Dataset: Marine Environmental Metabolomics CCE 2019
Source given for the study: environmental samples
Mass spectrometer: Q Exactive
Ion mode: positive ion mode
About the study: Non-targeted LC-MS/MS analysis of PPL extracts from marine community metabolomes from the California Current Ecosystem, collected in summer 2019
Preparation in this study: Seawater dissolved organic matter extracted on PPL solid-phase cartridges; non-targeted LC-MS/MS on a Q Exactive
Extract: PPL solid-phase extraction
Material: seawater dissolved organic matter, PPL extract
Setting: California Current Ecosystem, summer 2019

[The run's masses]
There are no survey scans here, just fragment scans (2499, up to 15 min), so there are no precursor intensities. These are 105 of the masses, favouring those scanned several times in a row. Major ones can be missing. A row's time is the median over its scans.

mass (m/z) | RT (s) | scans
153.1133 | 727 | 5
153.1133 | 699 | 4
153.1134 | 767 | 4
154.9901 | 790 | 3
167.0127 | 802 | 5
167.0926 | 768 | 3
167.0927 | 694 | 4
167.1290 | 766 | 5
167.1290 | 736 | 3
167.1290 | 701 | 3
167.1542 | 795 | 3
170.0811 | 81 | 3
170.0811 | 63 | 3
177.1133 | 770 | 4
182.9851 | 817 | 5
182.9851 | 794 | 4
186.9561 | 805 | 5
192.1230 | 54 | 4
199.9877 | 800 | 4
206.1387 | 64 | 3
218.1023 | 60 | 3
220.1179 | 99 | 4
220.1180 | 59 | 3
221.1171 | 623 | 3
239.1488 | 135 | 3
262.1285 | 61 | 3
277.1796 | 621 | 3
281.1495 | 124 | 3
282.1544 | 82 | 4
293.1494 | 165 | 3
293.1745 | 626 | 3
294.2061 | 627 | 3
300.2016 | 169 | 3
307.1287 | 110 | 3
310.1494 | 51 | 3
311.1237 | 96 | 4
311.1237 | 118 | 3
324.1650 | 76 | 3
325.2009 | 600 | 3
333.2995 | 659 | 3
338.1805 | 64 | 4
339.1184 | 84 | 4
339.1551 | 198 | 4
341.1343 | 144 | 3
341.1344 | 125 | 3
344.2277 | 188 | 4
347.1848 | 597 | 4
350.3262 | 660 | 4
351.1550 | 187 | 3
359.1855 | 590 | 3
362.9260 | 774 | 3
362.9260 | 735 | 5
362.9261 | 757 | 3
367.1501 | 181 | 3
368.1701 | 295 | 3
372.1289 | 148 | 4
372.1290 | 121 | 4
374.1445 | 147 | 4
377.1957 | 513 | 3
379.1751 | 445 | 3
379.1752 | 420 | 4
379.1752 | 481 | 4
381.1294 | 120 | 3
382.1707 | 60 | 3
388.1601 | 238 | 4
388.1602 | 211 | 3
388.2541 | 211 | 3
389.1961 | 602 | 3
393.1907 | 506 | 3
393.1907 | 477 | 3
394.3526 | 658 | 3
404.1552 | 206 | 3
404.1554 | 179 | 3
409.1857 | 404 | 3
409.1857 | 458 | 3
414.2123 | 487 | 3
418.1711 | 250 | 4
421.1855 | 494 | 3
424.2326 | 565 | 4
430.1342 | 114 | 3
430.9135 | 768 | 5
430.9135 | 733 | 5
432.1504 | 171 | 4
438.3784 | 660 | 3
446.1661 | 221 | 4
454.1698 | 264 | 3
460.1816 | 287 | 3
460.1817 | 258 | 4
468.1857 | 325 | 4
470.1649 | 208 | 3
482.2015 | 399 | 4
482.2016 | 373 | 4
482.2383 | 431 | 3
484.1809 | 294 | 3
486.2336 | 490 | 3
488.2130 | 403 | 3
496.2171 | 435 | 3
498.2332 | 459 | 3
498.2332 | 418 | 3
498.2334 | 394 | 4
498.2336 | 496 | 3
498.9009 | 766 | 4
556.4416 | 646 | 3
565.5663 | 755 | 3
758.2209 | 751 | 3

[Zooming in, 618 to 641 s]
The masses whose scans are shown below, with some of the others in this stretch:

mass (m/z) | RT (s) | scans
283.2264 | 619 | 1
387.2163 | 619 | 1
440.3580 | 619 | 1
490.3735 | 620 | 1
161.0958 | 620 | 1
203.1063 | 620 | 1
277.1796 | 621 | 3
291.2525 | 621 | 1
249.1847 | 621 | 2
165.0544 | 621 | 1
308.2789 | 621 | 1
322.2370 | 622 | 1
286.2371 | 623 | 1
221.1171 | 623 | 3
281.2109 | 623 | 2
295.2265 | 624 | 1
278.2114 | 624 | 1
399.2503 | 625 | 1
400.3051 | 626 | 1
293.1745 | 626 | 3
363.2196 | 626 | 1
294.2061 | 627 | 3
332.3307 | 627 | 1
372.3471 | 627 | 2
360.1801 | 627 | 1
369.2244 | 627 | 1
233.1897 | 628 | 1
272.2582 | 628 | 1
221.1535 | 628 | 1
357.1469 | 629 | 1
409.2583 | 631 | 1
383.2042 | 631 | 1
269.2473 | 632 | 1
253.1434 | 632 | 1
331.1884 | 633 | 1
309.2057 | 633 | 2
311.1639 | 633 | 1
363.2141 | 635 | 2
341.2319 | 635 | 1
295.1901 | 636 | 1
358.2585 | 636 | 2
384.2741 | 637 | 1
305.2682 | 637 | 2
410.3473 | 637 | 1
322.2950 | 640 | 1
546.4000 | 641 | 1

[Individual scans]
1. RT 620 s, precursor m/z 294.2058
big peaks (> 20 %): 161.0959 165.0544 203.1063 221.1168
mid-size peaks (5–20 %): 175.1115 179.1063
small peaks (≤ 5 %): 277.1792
The ion is C17H28NO3+. This scan alone may not settle the call.

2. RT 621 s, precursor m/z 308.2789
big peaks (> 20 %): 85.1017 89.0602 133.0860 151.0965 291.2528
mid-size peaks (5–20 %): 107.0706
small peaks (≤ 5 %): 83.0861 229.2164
Tentatively 2-[2-(2-decoxyethoxy)ethoxy]ethanol, CCCCCCCCCCOCCOCCOCCO or a related isomer (C16H34O4, [M+NH4]+).
Assigned peaks:
- 151.0965: C6H15O4+
- 107.0706: C4H11O3+
- 85.1017: C6H13+

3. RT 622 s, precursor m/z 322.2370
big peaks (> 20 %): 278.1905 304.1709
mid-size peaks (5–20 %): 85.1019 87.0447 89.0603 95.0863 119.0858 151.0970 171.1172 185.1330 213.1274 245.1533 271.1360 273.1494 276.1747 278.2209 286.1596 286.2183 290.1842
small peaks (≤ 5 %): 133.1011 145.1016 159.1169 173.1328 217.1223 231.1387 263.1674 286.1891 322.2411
Likely formula C19H28O3 ([M+NH4]+, ion C19H32NO3+). Much of the strong signal is not assigned to this ion.

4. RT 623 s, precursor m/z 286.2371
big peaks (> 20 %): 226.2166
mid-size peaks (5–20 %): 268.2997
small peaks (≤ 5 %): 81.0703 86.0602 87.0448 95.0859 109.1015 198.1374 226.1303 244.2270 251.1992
Likely formula C16H31NO3 ([M+H]+, ion C16H32NO3+).
Assigned peaks:
- 244.2270: C14H30NO2+ (C2H2O lost)
- 226.2166: C14H28NO+ (C2H4O2 lost)

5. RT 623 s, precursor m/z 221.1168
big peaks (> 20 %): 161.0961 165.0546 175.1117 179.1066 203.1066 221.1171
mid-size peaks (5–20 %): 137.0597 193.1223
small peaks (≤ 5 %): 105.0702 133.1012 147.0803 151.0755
Likely formula C13H16O3 ([M+H]+, ion C13H17O3+).
Candidates for C13H16O3 [M+H]+, with the chance of each:
- CC(=O)C=CC12OC1(C)C=CC(=O)C2(C)C, p=0.29
- 7-tert-butyl-1-oxaspiro[4.5]deca-6,9-diene-2,8-dione, CC(C)(C)C1=CC2(C=CC1=O)CCC(=O)O2, p=0.05
- none of these, p=0.66
Assigned peaks:
- 221.1171: C13H17O3+ (precursor)
- 203.1066: C13H15O2+ (H2O lost)
- 193.1223: C12H17O2+ (CO lost)
- 179.1066: C11H15O2+ (C2H2O lost)
- 175.1117: C12H15O+ (CH2O2 lost)
- 165.0546: C9H9O3+ (C4H8 lost)
- 161.0961: C11H13O+ (C2H4O2 lost)
- 137.0597: C8H9O2+ (C5H8O lost)
- 133.1012: C10H13+ (C3H4O3 lost)

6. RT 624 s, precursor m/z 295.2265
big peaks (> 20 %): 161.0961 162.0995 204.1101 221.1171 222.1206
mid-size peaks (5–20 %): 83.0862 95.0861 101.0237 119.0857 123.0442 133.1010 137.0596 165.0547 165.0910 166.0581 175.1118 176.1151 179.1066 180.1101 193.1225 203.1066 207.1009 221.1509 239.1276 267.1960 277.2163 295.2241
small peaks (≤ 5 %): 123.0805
Likely formula C18H30O3 ([M+H]+, ion C18H31O3+). Much of the strong signal is not assigned to this ion.

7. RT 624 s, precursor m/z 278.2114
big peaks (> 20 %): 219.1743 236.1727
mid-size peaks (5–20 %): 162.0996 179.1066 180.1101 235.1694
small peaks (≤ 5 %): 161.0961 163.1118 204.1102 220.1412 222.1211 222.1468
Tentative composition C17H28NO2+.

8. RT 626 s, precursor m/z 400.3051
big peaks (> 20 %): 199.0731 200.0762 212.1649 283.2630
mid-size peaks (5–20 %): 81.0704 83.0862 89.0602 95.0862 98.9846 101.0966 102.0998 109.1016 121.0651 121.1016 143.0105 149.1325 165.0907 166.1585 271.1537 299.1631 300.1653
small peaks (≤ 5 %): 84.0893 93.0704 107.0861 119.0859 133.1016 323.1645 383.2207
The ion is C22H42NO5+.

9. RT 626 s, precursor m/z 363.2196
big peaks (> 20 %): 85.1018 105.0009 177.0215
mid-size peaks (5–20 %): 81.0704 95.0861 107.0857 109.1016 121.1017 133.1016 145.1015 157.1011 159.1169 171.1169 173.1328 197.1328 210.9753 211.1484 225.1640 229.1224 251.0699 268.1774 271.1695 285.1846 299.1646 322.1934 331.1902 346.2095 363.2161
Likely formula C18H34O5S ([M+H]+, ion C18H35O5S+). This scan alone may not settle the call.
Candidates for C18H34O5S [M+H]+, with the chance of each:
- CCCCCCCCCCCCOC(=O)CCS(=O)CCC(=O)O (in silico), p=0.11
- none of these, p=0.89
Assigned peaks:
- 225.1640: C17H21+
- 211.1484: C16H19+
- 197.1328: C15H17+
- 177.0215: C6H9O4S+
- 173.1328: C13H17+
- 171.1169: C13H15+
- 159.1169: C12H15+
- 157.1011: C12H13+
- 145.1015: C11H13+
- 133.1016: C10H13+
- 121.1017: C9H13+
- 109.1016: C8H13+
- 107.0857: C8H11+
- 105.0009: C3H5O2S+
- 95.0861: C7H11+
- 85.1018: C6H13+
- 81.0704: C6H9+

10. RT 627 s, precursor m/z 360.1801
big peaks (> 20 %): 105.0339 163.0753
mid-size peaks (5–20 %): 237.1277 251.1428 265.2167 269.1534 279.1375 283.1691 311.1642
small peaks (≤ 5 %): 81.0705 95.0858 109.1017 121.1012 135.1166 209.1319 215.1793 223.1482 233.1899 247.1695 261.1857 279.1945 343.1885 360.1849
Tentative composition C20H26NO5+.
Assigned peaks:
- 360.1849: C20H26NO5+ (precursor)
- 237.1277: C17H17O+
- 163.0753: C10H11O2+
- 105.0339: C7H5O+
- 95.0858: C7H11+

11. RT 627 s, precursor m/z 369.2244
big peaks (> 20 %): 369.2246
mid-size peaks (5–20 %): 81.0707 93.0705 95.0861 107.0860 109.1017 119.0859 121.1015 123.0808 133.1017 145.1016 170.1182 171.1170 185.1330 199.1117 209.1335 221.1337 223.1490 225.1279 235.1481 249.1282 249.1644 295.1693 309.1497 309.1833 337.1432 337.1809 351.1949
Tentative composition C18H34NaO6+. This ion alone may not settle the call.
Assigned peaks:
- 369.2246: C18H34NaO6+ (precursor)
- 199.1117: C14H15O+
- 185.1330: C14H17+
- 171.1170: C13H15+
- 145.1016: C11H13+
- 133.1017: C10H13+
- 123.0808: C8H11O+
- 121.1015: C9H13+
- 119.0859: C9H11+
- 109.1017: C8H13+
- 107.0860: C8H11+
- 95.0861: C7H11+
- 93.0705: C7H9+
- 81.0707: C6H9+

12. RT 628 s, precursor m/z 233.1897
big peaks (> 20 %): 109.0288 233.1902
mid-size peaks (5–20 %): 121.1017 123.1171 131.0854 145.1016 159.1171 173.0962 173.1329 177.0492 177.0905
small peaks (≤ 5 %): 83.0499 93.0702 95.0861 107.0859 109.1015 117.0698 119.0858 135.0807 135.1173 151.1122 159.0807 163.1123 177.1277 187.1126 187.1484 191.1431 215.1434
The ion is C16H25O+.

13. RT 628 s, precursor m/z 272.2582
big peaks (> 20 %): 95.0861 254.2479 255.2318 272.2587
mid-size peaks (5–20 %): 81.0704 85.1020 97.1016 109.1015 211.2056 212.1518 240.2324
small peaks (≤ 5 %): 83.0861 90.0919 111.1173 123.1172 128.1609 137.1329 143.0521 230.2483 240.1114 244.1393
Tentatively Myristoyl Ethanolamide, CCCCCCCCCCCCCC(=O)NCCO or a related isomer (C16H33NO2, [M+H]+).
Assigned peaks:
- 272.2587: C16H34NO2+ (precursor)
- 255.2318: C16H31O2+ (NH3 lost)
- 254.2479: C16H32NO+ (H2O lost)
- 240.2324: C15H30NO+ (CH4O lost)
- 230.2483: C14H32NO+ (C2H2O lost)
- 211.2056: C14H27O+ (C2H7NO lost)
- 123.1172: C9H15+
- 109.1015: C8H13+
- 97.1016: C7H13+
- 95.0861: C7H11+
- 90.0919: C4H12NO+
- 85.1020: C6H13+
- 83.0861: C6H11+
- 81.0704: C6H9+

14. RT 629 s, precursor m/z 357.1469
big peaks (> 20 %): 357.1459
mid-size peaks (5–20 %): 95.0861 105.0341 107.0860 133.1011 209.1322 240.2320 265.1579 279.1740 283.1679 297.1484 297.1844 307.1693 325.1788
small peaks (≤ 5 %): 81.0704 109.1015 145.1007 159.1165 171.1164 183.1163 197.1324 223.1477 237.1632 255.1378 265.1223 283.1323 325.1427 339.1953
Fragments with one fitting formula: 109.1015 C8H13+, 107.0860 C8H11+, 95.0861 C7H11+, 81.0704 C6H9+. Formula: undetermined. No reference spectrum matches.

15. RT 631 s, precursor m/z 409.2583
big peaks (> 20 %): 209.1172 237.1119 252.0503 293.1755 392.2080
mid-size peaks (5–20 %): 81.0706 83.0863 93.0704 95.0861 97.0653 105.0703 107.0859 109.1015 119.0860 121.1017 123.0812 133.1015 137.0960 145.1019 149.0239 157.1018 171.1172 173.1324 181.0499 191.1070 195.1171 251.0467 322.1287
Likely formula C23H36O6 ([M+H]+, ion C23H37O6+).

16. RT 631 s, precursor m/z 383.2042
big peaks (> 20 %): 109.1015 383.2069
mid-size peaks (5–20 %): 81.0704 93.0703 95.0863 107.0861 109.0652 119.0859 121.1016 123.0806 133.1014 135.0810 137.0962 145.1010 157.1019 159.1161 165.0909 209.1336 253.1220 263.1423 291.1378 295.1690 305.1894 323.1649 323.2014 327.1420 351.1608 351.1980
Tentatively Tributyl citrate, CCCCOC(=O)CC(O)(CC(=O)OCCCC)C(=O)OCCCC or a related isomer (C18H32O7, [M+Na]+). This ion alone may not settle the call.
Assigned peaks:
- 383.2069: C18H32NaO7+ (precursor)
- 327.1420: C14H24NaO7+ (C4H8 lost)
- 209.1336: C16H17+
- 165.0909: C10H13O2+
- 157.1019: C12H13+
- 145.1010: C11H13+
- 137.0962: C9H13O+
- 135.0810: C9H11O+
- 133.1014: C10H13+
- 123.0806: C8H11O+
- 121.1016: C9H13+
- 119.0859: C9H11+
- 109.1015: C8H13+
- 109.0652: C7H9O+
- 107.0861: C8H11+
- 95.0863: C7H11+
- 93.0703: C7H9+
- 81.0704: C6H9+

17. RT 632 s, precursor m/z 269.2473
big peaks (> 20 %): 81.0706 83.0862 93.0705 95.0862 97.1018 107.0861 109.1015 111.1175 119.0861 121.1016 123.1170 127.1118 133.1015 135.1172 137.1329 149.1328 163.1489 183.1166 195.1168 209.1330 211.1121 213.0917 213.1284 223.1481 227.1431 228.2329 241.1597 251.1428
Likely formula C17H32O2 ([M+H]+, ion C17H33O2+).
Assigned peaks:
- 137.1329: C10H17+
- 135.1172: C10H15+
- 133.1015: C10H13+
- 127.1118: C8H15O+
- 123.1170: C9H15+
- 121.1016: C9H13+
- 119.0861: C9H11+
- 111.1175: C8H15+
- 109.1015: C8H13+
- 107.0861: C8H11+
- 97.1018: C7H13+
- 95.0862: C7H11+
- 93.0705: C7H9+
- 83.0862: C6H11+
- 81.0706: C6H9+

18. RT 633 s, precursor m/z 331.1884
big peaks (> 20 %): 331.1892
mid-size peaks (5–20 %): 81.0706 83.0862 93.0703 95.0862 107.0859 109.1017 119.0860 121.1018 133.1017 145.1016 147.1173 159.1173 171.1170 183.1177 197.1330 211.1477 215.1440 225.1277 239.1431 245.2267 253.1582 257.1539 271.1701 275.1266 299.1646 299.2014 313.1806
Tentative composition C18H28NaO4+. This scan alone may not settle the call.
Assigned peaks:
- 331.1892: C18H28NaO4+ (precursor)
- 275.1266: C14H20NaO4+ (C4H8 lost)
- 271.1701: C18H23O2+
- 257.1539: C17H21O2+
- 239.1431: C17H19O+
- 225.1277: C16H17O+
- 215.1440: C15H19O+
- 197.1330: C15H17+
- 171.1170: C13H15+
- 159.1173: C12H15+
- 147.1173: C11H15+
- 145.1016: C11H13+
- 133.1017: C10H13+
- 121.1018: C9H13+
- 119.0860: C9H11+
- 109.1017: C8H13+
- 107.0859: C8H11+
- 95.0862: C7H11+
- 93.0703: C7H9+
- 83.0862: C6H11+
- 81.0706: C6H9+

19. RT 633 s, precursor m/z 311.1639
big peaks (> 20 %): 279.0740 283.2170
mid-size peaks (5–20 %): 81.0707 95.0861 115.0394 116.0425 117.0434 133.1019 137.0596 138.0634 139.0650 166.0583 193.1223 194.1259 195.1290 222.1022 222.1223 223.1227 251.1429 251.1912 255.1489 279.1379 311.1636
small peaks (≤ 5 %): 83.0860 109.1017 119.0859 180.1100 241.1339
Tentative composition C20H23O3+.

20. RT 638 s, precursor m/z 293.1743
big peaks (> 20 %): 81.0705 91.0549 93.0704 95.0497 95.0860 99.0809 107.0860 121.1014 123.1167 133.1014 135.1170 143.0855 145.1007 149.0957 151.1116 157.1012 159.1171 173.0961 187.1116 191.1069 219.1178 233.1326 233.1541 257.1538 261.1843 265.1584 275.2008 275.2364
The ion is C17H25O4+.
Assigned peaks:
- 257.1538: C17H21O2+ (2 H2O lost)
- 233.1541: C15H21O2+ (C2H4O2 lost)
- 191.1069: C12H15O2+
- 187.1116: C13H15O+
- 173.0961: C12H13O+
- 159.1171: C12H15+
- 157.1012: C12H13+
- 151.1116: C10H15O+
- 149.0957: C10H13O+
- 145.1007: C11H13+
- 143.0855: C11H11+
- 135.1170: C10H15+
- 133.1014: C10H13+
- 123.1167: C9H15+
- 121.1014: C9H13+
- 107.0860: C8H11+
- 99.0809: C6H11O+
- 95.0860: C7H11+
- 95.0497: C6H7O+
- 93.0704: C7H9+
- 91.0549: C7H7+
- 81.0705: C6H9+

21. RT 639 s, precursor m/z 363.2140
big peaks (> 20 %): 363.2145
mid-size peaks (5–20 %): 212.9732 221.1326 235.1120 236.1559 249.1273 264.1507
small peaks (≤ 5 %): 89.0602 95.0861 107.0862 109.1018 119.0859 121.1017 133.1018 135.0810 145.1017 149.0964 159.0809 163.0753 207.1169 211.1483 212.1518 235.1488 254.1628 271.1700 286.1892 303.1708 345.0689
Likely formula C19H32O5 ([M+Na]+, ion C19H32NaO5+). This ion alone may not settle the call.
Assigned peaks:
- 363.2145: C19H32NaO5+ (precursor)
- 271.1700: C18H23O2+
- 236.1559: C18H20+•
- 235.1488: C18H19+
- 221.1326: C17H17+
- 211.1483: C16H19+
- 207.1169: C16H15+
- 163.0753: C10H11O2+
- 159.0809: C11H11O+
- 149.0964: C10H13O+
- 145.1017: C11H13+
- 135.0810: C9H11O+
- 133.1018: C10H13+
- 121.1017: C9H13+
- 119.0859: C9H11+
- 109.1018: C8H13+
- 107.0862: C8H11+
- 95.0861: C7H11+

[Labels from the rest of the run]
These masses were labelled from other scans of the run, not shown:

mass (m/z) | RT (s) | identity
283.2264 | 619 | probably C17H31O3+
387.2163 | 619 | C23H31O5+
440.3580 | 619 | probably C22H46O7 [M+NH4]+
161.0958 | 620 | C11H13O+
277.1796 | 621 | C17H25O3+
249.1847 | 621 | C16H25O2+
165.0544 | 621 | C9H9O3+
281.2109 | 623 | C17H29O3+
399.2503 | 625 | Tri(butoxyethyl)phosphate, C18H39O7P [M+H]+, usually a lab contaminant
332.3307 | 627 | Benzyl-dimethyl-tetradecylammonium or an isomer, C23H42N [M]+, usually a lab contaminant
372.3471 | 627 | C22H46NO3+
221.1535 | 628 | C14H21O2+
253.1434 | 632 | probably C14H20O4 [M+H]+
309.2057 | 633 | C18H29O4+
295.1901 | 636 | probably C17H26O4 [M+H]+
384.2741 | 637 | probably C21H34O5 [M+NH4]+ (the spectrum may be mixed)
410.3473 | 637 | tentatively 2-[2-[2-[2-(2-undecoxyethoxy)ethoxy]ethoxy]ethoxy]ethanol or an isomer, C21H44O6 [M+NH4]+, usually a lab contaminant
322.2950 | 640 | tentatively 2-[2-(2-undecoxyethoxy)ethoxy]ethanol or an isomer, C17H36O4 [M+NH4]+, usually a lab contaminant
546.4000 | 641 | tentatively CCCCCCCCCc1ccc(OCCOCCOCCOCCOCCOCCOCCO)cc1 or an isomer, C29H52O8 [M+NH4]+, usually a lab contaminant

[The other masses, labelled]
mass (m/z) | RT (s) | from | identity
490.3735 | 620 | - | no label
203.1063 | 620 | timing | probably [M+H-H2O]+ of the molecule that gives 221.1171 (C13H16O3)
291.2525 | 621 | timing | probably [M+H]+ of the molecule that gives 308.2789 (tentatively 2-[2-(2-decoxyethoxy)ethoxy]ethanol or an isomer), usually a lab contaminant
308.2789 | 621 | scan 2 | tentatively 2-[2-(2-decoxyethoxy)ethoxy]ethanol or an isomer, C16H34O4 [M+NH4]+, usually a lab contaminant
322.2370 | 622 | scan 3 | probably C19H28O3 [M+NH4]+ (the spectrum may be mixed)
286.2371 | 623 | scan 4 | probably C16H31NO3 [M+H]+
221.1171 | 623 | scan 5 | probably C13H16O3 [M+H]+
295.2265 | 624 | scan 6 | probably C18H30O3 [M+H]+ (the spectrum may be mixed)
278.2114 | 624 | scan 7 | tentatively C17H28NO2+
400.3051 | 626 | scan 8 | probably C22H42NO5+
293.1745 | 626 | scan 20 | C17H25O4+
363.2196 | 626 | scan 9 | probably C18H34O5S [M+H]+
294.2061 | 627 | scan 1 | probably C17H28NO3+
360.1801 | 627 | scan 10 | tentatively C20H26NO5+
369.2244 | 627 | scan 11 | tentatively C18H34NaO6+
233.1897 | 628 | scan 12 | probably C16H25O+
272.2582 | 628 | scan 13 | tentatively Myristoyl Ethanolamide or an isomer, C16H33NO2 [M+H]+
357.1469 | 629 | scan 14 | no label
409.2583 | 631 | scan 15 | probably C23H36O6 [M+H]+
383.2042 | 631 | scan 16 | tentatively Tributyl citrate or an isomer, C18H32O7 [M+Na]+, usually a lab contaminant
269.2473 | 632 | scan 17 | probably C17H32O2 [M+H]+
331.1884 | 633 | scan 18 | tentatively C18H28NaO4+
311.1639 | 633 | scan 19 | tentatively C20H23O3+
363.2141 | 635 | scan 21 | probably C19H32O5 [M+Na]+
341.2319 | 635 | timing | probably [M+H]+ of the molecule that gives 363.2141 (C19H32O5)
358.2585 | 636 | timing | probably [M+NH4]+ of the molecule that gives 363.2141 (C19H32O5)
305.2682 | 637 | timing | probably [M+H]+ of the molecule that gives 322.2950 (tentatively 2-[2-(2-undecoxyethoxy)ethoxy]ethanol or an isomer), usually a lab contaminant

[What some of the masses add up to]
- At 621 s, 2 masses probably come from one molecule, tentatively 2-[2-(2-decoxyethoxy)ethoxy]ethanol or an isomer (C16H34O4), usually a lab contaminant: 308.2789 [M+NH4]+ and 291.2525 [M+H]+.
- At 623 s, 2 masses probably come from one molecule, C13H16O3: 221.1171 [M+H]+ and 203.1063 [M+H-H2O]+.
- At 635 s, 3 masses probably come from one molecule, C19H32O5: 363.2141 [M+Na]+, 341.2319 [M+H]+ and 358.2585 [M+NH4]+.
- At 640 s, 2 masses probably come from one molecule, tentatively 2-[2-(2-undecoxyethoxy)ethoxy]ethanol or an isomer (C17H36O4), usually a lab contaminant: 322.2950 [M+NH4]+ and 305.2682 [M+H]+.